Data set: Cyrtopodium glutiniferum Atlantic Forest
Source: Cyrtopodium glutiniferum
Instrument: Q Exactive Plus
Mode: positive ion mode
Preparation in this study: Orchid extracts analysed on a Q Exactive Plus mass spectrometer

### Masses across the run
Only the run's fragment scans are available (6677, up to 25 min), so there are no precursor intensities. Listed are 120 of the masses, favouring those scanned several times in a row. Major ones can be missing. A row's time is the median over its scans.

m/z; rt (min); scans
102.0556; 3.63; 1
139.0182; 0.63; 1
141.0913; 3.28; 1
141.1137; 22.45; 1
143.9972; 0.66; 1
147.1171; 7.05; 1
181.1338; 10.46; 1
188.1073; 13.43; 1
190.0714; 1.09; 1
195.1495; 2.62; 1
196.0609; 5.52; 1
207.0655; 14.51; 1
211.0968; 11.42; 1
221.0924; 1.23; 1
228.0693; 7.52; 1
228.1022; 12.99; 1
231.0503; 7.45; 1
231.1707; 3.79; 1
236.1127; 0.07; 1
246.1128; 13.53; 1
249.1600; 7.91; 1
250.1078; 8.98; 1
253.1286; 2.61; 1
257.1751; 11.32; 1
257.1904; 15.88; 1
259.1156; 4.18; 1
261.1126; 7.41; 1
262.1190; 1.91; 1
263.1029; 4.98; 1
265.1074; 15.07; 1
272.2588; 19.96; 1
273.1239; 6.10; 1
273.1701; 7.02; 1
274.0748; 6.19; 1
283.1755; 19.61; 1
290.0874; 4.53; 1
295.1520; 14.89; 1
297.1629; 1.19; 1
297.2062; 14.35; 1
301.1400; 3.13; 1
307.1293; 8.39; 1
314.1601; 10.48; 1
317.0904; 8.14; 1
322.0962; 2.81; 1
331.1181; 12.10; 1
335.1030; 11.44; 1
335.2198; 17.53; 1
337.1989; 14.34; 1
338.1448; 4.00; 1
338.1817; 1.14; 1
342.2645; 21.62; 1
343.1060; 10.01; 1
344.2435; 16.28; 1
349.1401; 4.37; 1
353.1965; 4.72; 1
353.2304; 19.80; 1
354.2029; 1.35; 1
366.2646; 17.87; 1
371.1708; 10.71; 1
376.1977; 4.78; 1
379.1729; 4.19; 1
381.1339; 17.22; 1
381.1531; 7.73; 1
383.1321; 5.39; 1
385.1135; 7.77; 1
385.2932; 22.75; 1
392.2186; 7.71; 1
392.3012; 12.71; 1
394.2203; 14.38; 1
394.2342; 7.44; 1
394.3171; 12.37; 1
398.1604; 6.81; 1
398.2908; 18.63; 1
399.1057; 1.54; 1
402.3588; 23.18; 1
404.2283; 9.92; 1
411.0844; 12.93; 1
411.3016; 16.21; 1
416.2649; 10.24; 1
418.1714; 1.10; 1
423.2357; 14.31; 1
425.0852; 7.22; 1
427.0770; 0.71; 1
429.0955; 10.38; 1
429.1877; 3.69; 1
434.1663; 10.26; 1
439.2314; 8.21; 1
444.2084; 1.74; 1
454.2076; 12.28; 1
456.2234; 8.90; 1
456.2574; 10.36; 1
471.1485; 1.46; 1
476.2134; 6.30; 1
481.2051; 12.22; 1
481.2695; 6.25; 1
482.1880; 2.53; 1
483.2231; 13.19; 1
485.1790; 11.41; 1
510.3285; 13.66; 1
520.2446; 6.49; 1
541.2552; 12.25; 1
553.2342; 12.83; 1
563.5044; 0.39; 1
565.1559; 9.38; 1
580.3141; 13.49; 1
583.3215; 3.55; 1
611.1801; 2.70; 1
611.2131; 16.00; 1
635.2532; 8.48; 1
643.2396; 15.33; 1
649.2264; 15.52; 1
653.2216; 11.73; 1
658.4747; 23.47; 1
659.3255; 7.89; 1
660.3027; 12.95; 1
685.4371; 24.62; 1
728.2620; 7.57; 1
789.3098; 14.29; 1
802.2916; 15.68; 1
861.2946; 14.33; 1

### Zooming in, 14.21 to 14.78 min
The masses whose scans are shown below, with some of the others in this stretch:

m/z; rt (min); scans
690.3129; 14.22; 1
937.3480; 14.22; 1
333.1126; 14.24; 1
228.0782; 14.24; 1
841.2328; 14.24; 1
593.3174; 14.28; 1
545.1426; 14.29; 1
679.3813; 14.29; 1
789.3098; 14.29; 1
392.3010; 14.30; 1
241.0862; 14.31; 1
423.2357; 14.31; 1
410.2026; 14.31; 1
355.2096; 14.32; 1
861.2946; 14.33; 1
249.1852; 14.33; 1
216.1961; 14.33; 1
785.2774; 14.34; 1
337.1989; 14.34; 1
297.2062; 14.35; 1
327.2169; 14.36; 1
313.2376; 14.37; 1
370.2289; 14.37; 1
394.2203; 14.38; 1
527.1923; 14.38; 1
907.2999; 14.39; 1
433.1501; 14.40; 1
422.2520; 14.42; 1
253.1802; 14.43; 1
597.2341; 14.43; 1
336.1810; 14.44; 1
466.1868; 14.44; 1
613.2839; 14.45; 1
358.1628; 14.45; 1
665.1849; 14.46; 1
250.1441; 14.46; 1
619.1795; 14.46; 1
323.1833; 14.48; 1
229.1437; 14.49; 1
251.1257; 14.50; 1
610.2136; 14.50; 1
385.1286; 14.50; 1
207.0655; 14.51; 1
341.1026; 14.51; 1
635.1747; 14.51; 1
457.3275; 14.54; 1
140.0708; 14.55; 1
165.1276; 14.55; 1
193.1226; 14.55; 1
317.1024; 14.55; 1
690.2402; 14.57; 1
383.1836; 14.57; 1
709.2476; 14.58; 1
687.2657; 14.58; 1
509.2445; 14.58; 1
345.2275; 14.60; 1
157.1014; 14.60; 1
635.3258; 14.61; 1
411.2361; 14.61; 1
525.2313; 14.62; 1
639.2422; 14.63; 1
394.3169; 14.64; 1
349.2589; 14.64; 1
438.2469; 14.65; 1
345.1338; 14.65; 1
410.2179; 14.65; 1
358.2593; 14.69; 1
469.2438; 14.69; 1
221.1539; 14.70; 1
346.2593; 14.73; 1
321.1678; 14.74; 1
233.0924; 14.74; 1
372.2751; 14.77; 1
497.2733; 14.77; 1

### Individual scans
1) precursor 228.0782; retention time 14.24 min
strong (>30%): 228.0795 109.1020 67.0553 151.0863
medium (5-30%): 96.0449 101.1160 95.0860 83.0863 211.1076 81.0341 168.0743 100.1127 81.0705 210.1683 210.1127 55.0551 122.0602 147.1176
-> Fragments with one fitting formula: 147.1176 C11H15+, 122.0602 C7H8NO+, 109.1020 C8H13+, 100.1127 C6H14N+, 96.0449 C5H6NO+, 95.0860 C7H11+, 83.0863 C6H11+, 81.0705 C6H9+, 81.0341 C5H5O+.

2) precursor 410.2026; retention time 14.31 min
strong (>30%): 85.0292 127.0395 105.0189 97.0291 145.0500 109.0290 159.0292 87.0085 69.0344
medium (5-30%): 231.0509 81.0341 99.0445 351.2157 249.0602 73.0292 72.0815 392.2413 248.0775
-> Likely formula C17H28O10 ([M+NH4]+, ion C17H32NO10+). (p = 0.89).
Peaks:
m/z 69.0344 C4H5O+
m/z 73.0292 C3H5O2+
m/z 81.0341 C5H5O+
m/z 85.0292 C4H5O2+
m/z 87.0085 C3H3O3+
m/z 97.0291 C5H5O2+
m/z 99.0445 C5H7O2+
m/z 105.0189 C3H5O4+
m/z 109.0290 C6H5O2+
m/z 127.0395 C6H7O3+
m/z 145.0500 C6H9O4+
m/z 159.0292 C6H7O5+
m/z 248.0775 C9H14NO7+
Possible structures for C17H28O10 [M+NH4]+ (probability):
CCCCCCCC(=O)OC1OC(COC(=O)CC(=O)O)C(O)C(O)C1O (in silico), p=0.19
something else, p=0.81

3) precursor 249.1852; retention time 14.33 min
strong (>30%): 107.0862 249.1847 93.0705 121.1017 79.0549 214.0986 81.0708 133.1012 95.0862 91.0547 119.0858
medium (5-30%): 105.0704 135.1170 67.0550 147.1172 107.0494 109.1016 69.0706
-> Ranked ion formulas (unconfirmed): C16H25O2+, score 0.91. Assuming C16H25O2+: fragments: 147.1172 C11H15+, 135.1170 C10H15+, 133.1012 C10H13+, 121.1017 C9H13+, 119.0858 C9H11+, 109.1016 C8H13+, 107.0862 C8H11+, 107.0494 C7H7O+, 105.0704 C8H9+, 95.0862 C7H11+, 93.0705 C7H9+, 91.0547 C7H7+, 81.0708 C6H9+, 79.0549 C6H7+, 69.0706 C5H9+, 67.0550 C5H7+.

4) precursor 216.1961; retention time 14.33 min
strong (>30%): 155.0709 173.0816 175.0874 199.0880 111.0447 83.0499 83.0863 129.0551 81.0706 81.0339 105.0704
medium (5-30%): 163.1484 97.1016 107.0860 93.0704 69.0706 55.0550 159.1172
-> Ion formula probably C12H26NO2+.

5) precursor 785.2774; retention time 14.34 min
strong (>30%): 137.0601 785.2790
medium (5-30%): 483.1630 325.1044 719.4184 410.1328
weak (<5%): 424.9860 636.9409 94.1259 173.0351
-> Likely formula C41H46O14 ([M+Na]+, ion C41H46NaO14+). A better scan would help confirm this. (p = 0.70).
Peaks:
m/z 137.0601 C8H9O2+
m/z 785.2790 C41H46NaO14+ (precursor)

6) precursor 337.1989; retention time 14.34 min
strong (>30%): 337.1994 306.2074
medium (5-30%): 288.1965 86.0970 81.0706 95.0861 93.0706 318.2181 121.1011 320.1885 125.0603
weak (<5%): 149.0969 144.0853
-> Fragments with one fitting formula: 125.0603 C7H9O2+, 95.0861 C7H11+, 93.0706 C7H9+, 86.0970 C5H12N+, 81.0706 C6H9+.

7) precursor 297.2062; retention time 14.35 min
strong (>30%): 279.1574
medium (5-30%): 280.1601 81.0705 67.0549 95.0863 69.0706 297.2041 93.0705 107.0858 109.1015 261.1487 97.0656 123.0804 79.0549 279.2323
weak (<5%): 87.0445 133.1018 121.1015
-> Fragments with one fitting formula: 109.1015 C8H13+, 107.0858 C8H11+, 97.0656 C6H9O+, 95.0863 C7H11+, 93.0705 C7H9+, 81.0705 C6H9+, 79.0549 C6H7+, 69.0706 C5H9+, 67.0549 C5H7+.

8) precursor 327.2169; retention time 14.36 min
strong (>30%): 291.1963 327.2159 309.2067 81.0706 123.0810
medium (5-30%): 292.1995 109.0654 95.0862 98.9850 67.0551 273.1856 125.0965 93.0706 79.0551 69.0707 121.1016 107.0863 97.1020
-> Losses from the precursor: H2O to 309.2067, 2 H2O to 291.1963, 3 H2O to 273.1856. Fragments with one fitting formula: 125.0965 C8H13O+, 123.0810 C8H11O+, 121.1016 C9H13+, 109.0654 C7H9O+, 107.0863 C8H11+, 97.1020 C7H13+, 95.0862 C7H11+, 93.0706 C7H9+, 81.0706 C6H9+, 79.0551 C6H7+, 69.0707 C5H9+.

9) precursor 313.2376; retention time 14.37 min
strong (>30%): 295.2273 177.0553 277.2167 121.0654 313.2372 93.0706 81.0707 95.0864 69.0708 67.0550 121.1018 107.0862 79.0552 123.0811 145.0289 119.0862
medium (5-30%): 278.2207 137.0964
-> Losses from the precursor: H2O to 295.2273, 2 H2O to 277.2167. Fragments with one fitting formula: 137.0964 C9H13O+, 123.0811 C8H11O+, 121.1018 C9H13+, 107.0862 C8H11+, 95.0864 C7H11+, 93.0706 C7H9+, 81.0707 C6H9+, 67.0550 C5H7+.

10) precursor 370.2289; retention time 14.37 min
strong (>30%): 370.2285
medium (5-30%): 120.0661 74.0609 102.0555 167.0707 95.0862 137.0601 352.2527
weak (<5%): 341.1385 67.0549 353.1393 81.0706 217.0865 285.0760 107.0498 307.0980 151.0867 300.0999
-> Fragments with one fitting formula: 120.0661 C4H10NO3+, 107.0498 C7H7O+, 102.0555 C4H8NO2+, 95.0862 C7H11+, 81.0706 C6H9+, 74.0609 C3H8NO+, 67.0549 C5H7+.

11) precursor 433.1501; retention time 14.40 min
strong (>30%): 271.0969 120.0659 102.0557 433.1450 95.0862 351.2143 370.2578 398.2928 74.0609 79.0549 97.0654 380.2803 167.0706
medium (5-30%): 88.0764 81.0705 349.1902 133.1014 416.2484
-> Ion formula probably C22H25O9+. Some main peaks are unassigned, so the spectrum may be mixed.

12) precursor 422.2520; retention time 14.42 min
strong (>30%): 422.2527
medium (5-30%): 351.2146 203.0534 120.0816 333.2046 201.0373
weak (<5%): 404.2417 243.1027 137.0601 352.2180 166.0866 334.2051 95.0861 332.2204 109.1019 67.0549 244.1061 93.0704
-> Likely formula C21H37NO6 ([M+Na]+, ion C21H37NNaO6+). (p = 0.78).
Peaks:
m/z 67.0549 C5H7+
m/z 93.0704 C7H9+
m/z 95.0861 C7H11+
m/z 109.1019 C8H13+
m/z 120.0816 C8H10N+
m/z 137.0601 C8H9O2+
m/z 166.0866 C9H12NO2+
m/z 201.0373 C6H10NaO6+
m/z 203.0534 C6H12NaO6+
m/z 332.2204 C18H31NNaO3+ (loss of C3H6O3)
m/z 333.2046 C18H30NaO4+ (loss of C3H7NO2)
m/z 404.2417 C21H35NNaO5+ (loss of H2O)
m/z 422.2527 C21H37NNaO6+ (precursor)

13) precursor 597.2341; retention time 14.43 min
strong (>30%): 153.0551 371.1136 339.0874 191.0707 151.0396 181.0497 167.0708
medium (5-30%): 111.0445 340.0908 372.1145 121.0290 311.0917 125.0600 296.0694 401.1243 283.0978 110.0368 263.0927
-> Likely formula C32H36O11 ([M+H]+, ion C32H37O11+). (p = 0.82).
Peaks:
m/z 110.0368 C6H6O2+•
m/z 111.0445 C6H7O2+
m/z 121.0290 C7H5O2+
m/z 125.0600 C7H9O2+
m/z 151.0396 C8H7O3+
m/z 153.0551 C8H9O3+
m/z 167.0708 C9H11O3+
m/z 181.0497 C9H9O4+
m/z 191.0707 C11H11O3+
m/z 263.0927 C14H15O5+
m/z 283.0978 C17H15O4+
m/z 296.0694 C17H12O5+•
m/z 339.0874 C19H15O6+
m/z 371.1136 C20H19O7+
m/z 401.1243 C21H21O8+

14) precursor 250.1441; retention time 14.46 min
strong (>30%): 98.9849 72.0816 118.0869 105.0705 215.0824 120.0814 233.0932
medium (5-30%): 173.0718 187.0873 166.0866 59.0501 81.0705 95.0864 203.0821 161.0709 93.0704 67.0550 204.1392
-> Ion formula C14H20NO3+; adduct and structure open. (p = 0.99).
Peaks:
m/z 59.0501 C3H7O+
m/z 67.0550 C5H7+
m/z 72.0816 C4H10N+
m/z 81.0705 C6H9+
m/z 93.0704 C7H9+
m/z 95.0864 C7H11+
m/z 105.0705 C8H9+
m/z 118.0869 C5H12NO2+
m/z 120.0814 C8H10N+
m/z 166.0866 C9H12NO2+ (loss of C5H8O)
m/z 204.1392 C13H18NO+ (loss of CH2O2)

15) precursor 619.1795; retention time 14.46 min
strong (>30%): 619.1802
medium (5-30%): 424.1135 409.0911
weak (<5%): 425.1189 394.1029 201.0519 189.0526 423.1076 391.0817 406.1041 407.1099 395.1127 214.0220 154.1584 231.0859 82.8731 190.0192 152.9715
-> Likely formula C31H32O12 ([M+Na]+, ion C31H32NaO12+).

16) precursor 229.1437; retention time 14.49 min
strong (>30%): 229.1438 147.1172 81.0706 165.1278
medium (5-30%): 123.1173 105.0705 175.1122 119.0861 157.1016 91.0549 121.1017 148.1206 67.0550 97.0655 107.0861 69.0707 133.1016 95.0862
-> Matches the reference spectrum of FA 12:2;O2: C12H20O4, ion [M+H]+.
Peaks:
m/z 67.0550 C5H7+
m/z 69.0707 C5H9+
m/z 81.0706 C6H9+
m/z 91.0549 C7H7+
m/z 95.0862 C7H11+
m/z 97.0655 C6H9O+
m/z 105.0705 C8H9+
m/z 107.0861 C8H11+
m/z 119.0861 C9H11+
m/z 121.1017 C9H13+
m/z 123.1173 C9H15+
m/z 133.1016 C10H13+
m/z 147.1172 C11H15+
m/z 157.1016 C12H13+
m/z 165.1278 C11H17O+ (loss of CH2O2 + H2O)
m/z 175.1122 C12H15O+ (loss of 3 H2O)
m/z 229.1438 C12H21O4+ (precursor)

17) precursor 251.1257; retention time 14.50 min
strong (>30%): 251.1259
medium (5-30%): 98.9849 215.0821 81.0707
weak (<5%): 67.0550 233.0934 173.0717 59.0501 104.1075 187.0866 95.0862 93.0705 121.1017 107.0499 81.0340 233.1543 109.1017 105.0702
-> Appears at about the same time as scan 16, and together they fit one molecule, C12H20O4, as [M+H]+ there and [M+Na]+ here. So this ion is probably C12H20NaO4+.
Peaks:
m/z 59.0501 C3H7O+
m/z 67.0550 C5H7+
m/z 81.0340 C5H5O+
m/z 81.0707 C6H9+
m/z 93.0705 C7H9+
m/z 95.0862 C7H11+
m/z 105.0702 C8H9+
m/z 107.0499 C7H7O+
m/z 109.1017 C8H13+
m/z 121.1017 C9H13+
m/z 251.1259 C12H20NaO4+ (precursor)

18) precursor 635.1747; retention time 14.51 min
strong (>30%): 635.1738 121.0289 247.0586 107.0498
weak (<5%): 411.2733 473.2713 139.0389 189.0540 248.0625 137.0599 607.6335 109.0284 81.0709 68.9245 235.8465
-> Likely formula C31H32O13 ([M+Na]+, ion C31H32NaO13+). This ion alone may not settle the call. (p = 0.81).
Peaks:
m/z 107.0498 C7H7O+
m/z 121.0289 C7H5O2+
m/z 137.0599 C8H9O2+
m/z 139.0389 C7H7O3+
m/z 189.0540 C9H10NaO3+
m/z 247.0586 C11H12NaO5+
m/z 635.1738 C31H32NaO13+ (precursor)

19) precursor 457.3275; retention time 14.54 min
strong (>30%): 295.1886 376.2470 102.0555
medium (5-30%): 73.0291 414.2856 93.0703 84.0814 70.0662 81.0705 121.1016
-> Fragments with one fitting formula: 121.1016 C9H13+, 102.0555 C4H8NO2+, 93.0703 C7H9+, 84.0814 C5H10N+, 81.0705 C6H9+, 73.0291 C3H5O2+.

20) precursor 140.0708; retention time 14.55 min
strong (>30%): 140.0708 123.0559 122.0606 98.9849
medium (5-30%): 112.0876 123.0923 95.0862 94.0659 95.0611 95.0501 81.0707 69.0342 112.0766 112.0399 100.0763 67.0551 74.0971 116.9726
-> Ion formula C7H10NO2+; adduct and structure open. Possibly formed in the source.

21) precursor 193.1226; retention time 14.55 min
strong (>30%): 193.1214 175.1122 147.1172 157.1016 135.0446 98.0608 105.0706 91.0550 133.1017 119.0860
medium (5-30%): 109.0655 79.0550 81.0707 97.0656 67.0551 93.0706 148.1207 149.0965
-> Comes out with scan 16, and together they fit one molecule, C12H20O4, as [M+H]+ there and [M+H-2H2O]+ here. Without that clue: Losses from the precursor: H2O to 175.1122, 2 H2O to 157.1016, CH2O2 to 147.1172, C2H4O2 to 133.1017. Fragments with one fitting formula: 149.0965 C10H13O+, 147.1172 C11H15+, 133.1017 C10H13+, 119.0860 C9H11+, 109.0655 C7H9O+, 105.0706 C8H9+, 97.0656 C6H9O+, 93.0706 C7H9+, 91.0550 C7H7+, 81.0707 C6H9+, 79.0550 C6H7+, 67.0551 C5H7+.

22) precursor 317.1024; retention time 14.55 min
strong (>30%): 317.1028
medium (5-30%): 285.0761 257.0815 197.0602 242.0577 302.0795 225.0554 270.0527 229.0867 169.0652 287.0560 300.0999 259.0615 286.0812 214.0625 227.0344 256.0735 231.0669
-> Likely formula C17H16O6 ([M+H]+, ion C17H17O6+). (p = 0.92).
Peaks:
m/z 169.0652 C12H9O+
m/z 197.0602 C13H9O2+
m/z 225.0554 C14H9O3+ (loss of C3H8O3)
m/z 227.0344 C13H7O4+ (loss of C4H10O2)
m/z 229.0867 C14H13O3+ (loss of C3H4O3)
m/z 231.0669 C13H11O4+ (loss of C4H6O2)
m/z 242.0577 C14H10O4+•
m/z 256.0735 C15H12O4+•
m/z 257.0815 C15H13O4+ (loss of C2H4O2)
m/z 259.0615 C14H11O5+ (loss of C3H6O)
m/z 287.0560 C15H11O6+ (loss of C2H6)
m/z 302.0795 C16H14O6+•
m/z 317.1028 C17H17O6+ (precursor)

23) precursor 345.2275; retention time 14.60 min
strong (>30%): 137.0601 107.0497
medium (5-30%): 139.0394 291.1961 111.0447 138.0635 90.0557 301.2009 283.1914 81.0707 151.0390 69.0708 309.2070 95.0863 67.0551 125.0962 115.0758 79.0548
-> Likely formula C18H32O6 ([M+H]+, ion C18H33O6+). (p = 0.88).
Peaks:
m/z 67.0551 C5H7+
m/z 69.0708 C5H9+
m/z 79.0548 C6H7+
m/z 81.0707 C6H9+
m/z 95.0863 C7H11+
m/z 107.0497 C7H7O+
m/z 111.0447 C6H7O2+
m/z 115.0758 C6H11O2+
m/z 125.0962 C8H13O+
m/z 137.0601 C8H9O2+
m/z 139.0394 C7H7O3+
m/z 151.0390 C8H7O3+
m/z 283.1914 C16H27O4+ (loss of C2H6O2)
m/z 291.1961 C18H27O3+ (loss of 3 H2O)
m/z 309.2070 C18H29O4+ (loss of 2 H2O)
Possible structures for C18H32O6 [M+H]+ (probability):
FA 18:2+4O, CCC(O)C1CC(O)C(C=CC(O)CCCCCCCC(=O)O)O1, p=0.06
delta14-10-PhytoF, CCC(O)C=CC1OC(C(O)CCCCCCCC(=O)O)CC1O, p=0.05
delta14-9-PhytoF, CCC(O)C=CC(O)C1CC(O)C(CCCCCCCC(=O)O)O1, p=0.04
something else, p=0.85

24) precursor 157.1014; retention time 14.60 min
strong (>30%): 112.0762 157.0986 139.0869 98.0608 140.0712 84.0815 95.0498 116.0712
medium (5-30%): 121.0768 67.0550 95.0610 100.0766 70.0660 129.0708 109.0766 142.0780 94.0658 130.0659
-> Losses from the precursor: C2H4 to 129.0708. Fragments with one fitting formula: 129.0708 C10H9+, 67.0550 C5H7+.

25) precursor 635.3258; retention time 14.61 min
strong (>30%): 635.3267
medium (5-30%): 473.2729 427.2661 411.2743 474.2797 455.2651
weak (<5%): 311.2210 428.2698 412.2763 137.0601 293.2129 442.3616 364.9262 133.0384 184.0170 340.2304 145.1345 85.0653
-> Likely formula C28H52O14 ([M+Na]+, ion C28H52NaO14+).

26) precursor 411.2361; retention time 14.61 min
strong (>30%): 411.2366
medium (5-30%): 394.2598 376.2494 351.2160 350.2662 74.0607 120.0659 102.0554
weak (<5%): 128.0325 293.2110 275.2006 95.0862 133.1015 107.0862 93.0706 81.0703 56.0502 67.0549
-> Losses from the precursor: C2H4O2 to 351.2160. Fragments with one fitting formula: 133.1015 C10H13+, 120.0659 C4H10NO3+, 107.0862 C8H11+, 102.0554 C4H8NO2+, 95.0862 C7H11+, 93.0706 C7H9+, 81.0703 C6H9+, 74.0607 C3H8NO+, 67.0549 C5H7+, 56.0502 C3H6N+.

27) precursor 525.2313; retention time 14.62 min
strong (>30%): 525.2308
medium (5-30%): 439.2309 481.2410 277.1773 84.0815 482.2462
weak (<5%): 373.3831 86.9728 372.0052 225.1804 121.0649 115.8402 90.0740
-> Fragments with one fitting formula: 121.0649 C8H9O+, 84.0815 C5H10N+.

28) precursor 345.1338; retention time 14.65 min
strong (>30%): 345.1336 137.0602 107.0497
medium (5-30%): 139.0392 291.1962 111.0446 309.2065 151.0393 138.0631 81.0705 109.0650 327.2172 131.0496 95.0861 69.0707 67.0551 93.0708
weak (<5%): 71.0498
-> Likely formula C19H20O6 ([M+H]+, ion C19H21O6+). (p = 0.79).
Peaks:
m/z 67.0551 C5H7+
m/z 69.0707 C5H9+
m/z 81.0705 C6H9+
m/z 93.0708 C7H9+
m/z 95.0861 C7H11+
m/z 107.0497 C7H7O+
m/z 109.0650 C7H9O+
m/z 111.0446 C6H7O2+
m/z 131.0496 C9H7O+
m/z 137.0602 C8H9O2+
m/z 139.0392 C7H7O3+
m/z 151.0393 C8H7O3+
m/z 345.1336 C19H21O6+ (precursor)

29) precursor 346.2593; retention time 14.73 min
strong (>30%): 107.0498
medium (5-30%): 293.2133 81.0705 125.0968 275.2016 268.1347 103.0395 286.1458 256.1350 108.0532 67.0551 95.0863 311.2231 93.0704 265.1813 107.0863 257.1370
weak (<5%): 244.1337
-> Likely formula C18H32O5 ([M+NH4]+, ion C18H36NO5+). (p = 0.90).
Peaks:
m/z 67.0551 C5H7+
m/z 81.0705 C6H9+
m/z 93.0704 C7H9+
m/z 95.0863 C7H11+
m/z 103.0395 C4H7O3+
m/z 107.0498 C7H7O+
m/z 107.0863 C8H11+
m/z 125.0968 C8H13O+
m/z 265.1813 C16H25O3+
m/z 275.2016 C18H27O2+
m/z 293.2133 C18H29O3+ (loss of 2 H2O + NH3)
m/z 311.2231 C18H31O4+ (loss of H2O + NH3)

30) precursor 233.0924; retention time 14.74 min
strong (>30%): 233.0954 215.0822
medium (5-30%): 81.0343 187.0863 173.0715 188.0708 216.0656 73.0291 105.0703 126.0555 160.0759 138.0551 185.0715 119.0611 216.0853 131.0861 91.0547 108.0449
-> Losses from the precursor: NH3 to 216.0656, H2O to 215.0822, CH3NO to 188.0708, C2H4O2 to 173.0715. Fragments with one fitting formula: 173.0715 C10H9N2O+, 131.0861 C10H11+, 126.0555 C6H8NO2+, 119.0611 C7H7N2+, 108.0449 C6H6NO+, 105.0703 C8H9+, 91.0547 C7H7+, 81.0343 C5H5O+, 73.0291 C3H5O2+.

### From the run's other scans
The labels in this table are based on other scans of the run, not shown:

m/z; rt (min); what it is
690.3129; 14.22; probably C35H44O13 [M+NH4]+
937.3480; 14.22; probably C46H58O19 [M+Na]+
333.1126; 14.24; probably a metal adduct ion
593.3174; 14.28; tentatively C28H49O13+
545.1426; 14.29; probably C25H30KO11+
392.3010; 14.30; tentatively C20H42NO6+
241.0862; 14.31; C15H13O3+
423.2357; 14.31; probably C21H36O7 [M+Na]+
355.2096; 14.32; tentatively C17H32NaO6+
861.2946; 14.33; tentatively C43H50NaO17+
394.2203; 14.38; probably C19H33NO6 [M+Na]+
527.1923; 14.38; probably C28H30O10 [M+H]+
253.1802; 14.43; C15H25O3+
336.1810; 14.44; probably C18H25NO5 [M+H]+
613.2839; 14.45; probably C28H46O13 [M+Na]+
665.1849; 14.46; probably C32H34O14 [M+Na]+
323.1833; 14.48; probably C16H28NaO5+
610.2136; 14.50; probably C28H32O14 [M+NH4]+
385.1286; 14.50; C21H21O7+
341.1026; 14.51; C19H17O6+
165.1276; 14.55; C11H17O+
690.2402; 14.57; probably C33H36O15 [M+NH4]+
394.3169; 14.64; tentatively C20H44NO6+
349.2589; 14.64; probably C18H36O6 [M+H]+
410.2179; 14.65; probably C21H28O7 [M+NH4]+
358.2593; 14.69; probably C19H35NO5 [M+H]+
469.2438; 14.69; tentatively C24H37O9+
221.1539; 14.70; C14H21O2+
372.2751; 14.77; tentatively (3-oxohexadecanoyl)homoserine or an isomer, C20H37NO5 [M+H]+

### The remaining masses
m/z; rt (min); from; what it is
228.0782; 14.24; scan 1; no label
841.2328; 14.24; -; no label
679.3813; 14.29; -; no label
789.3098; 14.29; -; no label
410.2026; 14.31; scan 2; probably C17H28O10 [M+NH4]+
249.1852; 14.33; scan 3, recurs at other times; no label (perhaps background, or a peak's tail)
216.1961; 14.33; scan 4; tentatively C12H26NO2+
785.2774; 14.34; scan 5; probably C41H46O14 [M+Na]+
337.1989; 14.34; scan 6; no label
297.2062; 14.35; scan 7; no label
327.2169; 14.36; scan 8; no label
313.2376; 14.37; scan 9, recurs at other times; no label (perhaps background, or a peak's tail)
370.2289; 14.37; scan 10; no label
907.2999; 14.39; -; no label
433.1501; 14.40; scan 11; tentatively C22H25O9+ (the spectrum may be mixed)
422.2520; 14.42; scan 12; probably C21H37NO6 [M+Na]+
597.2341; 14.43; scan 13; probably C32H36O11 [M+H]+
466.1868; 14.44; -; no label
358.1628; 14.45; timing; probably [M+Na]+ of the molecule that gives 336.1810 (C18H25NO5)
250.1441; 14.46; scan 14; C14H20NO3+
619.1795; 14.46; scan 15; probably C31H32O12 [M+Na]+
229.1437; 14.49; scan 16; putatively FA 12:2;O2, C12H20O4 [M+H]+
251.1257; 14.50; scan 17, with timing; probably [M+Na]+ of the molecule that gives 229.1437 (putatively FA 12:2;O2)
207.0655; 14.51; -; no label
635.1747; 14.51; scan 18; probably C31H32O13 [M+Na]+
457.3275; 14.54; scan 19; no label
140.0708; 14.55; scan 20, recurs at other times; probably C7H10NO2+ (perhaps background, or a peak's tail)
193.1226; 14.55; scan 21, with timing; probably [M+H-2H2O]+ of the molecule that gives 229.1437 (putatively FA 12:2;O2)
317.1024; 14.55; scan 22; probably C17H16O6 [M+H]+
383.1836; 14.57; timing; probably [M+K]+ of the molecule that gives 345.2275 (C18H32O6)
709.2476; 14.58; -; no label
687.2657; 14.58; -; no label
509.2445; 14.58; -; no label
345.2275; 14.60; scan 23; probably C18H32O6 [M+H]+
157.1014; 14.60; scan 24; no label
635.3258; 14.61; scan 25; probably C28H52O14 [M+Na]+
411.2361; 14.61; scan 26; no label
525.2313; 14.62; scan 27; no label
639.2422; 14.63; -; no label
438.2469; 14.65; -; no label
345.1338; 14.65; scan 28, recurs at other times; probably C19H20O6 [M+H]+ (perhaps background, or a peak's tail)
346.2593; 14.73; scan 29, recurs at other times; probably C18H32O5 [M+NH4]+ (perhaps background, or a peak's tail)
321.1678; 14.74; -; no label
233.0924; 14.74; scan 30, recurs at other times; no label (perhaps background, or a peak's tail)
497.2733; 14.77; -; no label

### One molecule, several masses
- At 14.44 min, 2 masses probably come from one molecule, C18H25NO5: 336.1810 [M+H]+ and 358.1628 [M+Na]+.
- At 14.49 min, 3 masses probably come from one molecule, putatively FA 12:2;O2 (C12H20O4): 229.1437 [M+H]+, 251.1257 [M+Na]+ and 193.1226 [M+H-2H2O]+.
- At 14.60 min, 2 masses probably come from one molecule, C18H32O6: 345.2275 [M+H]+ and 383.1836 [M+K]+.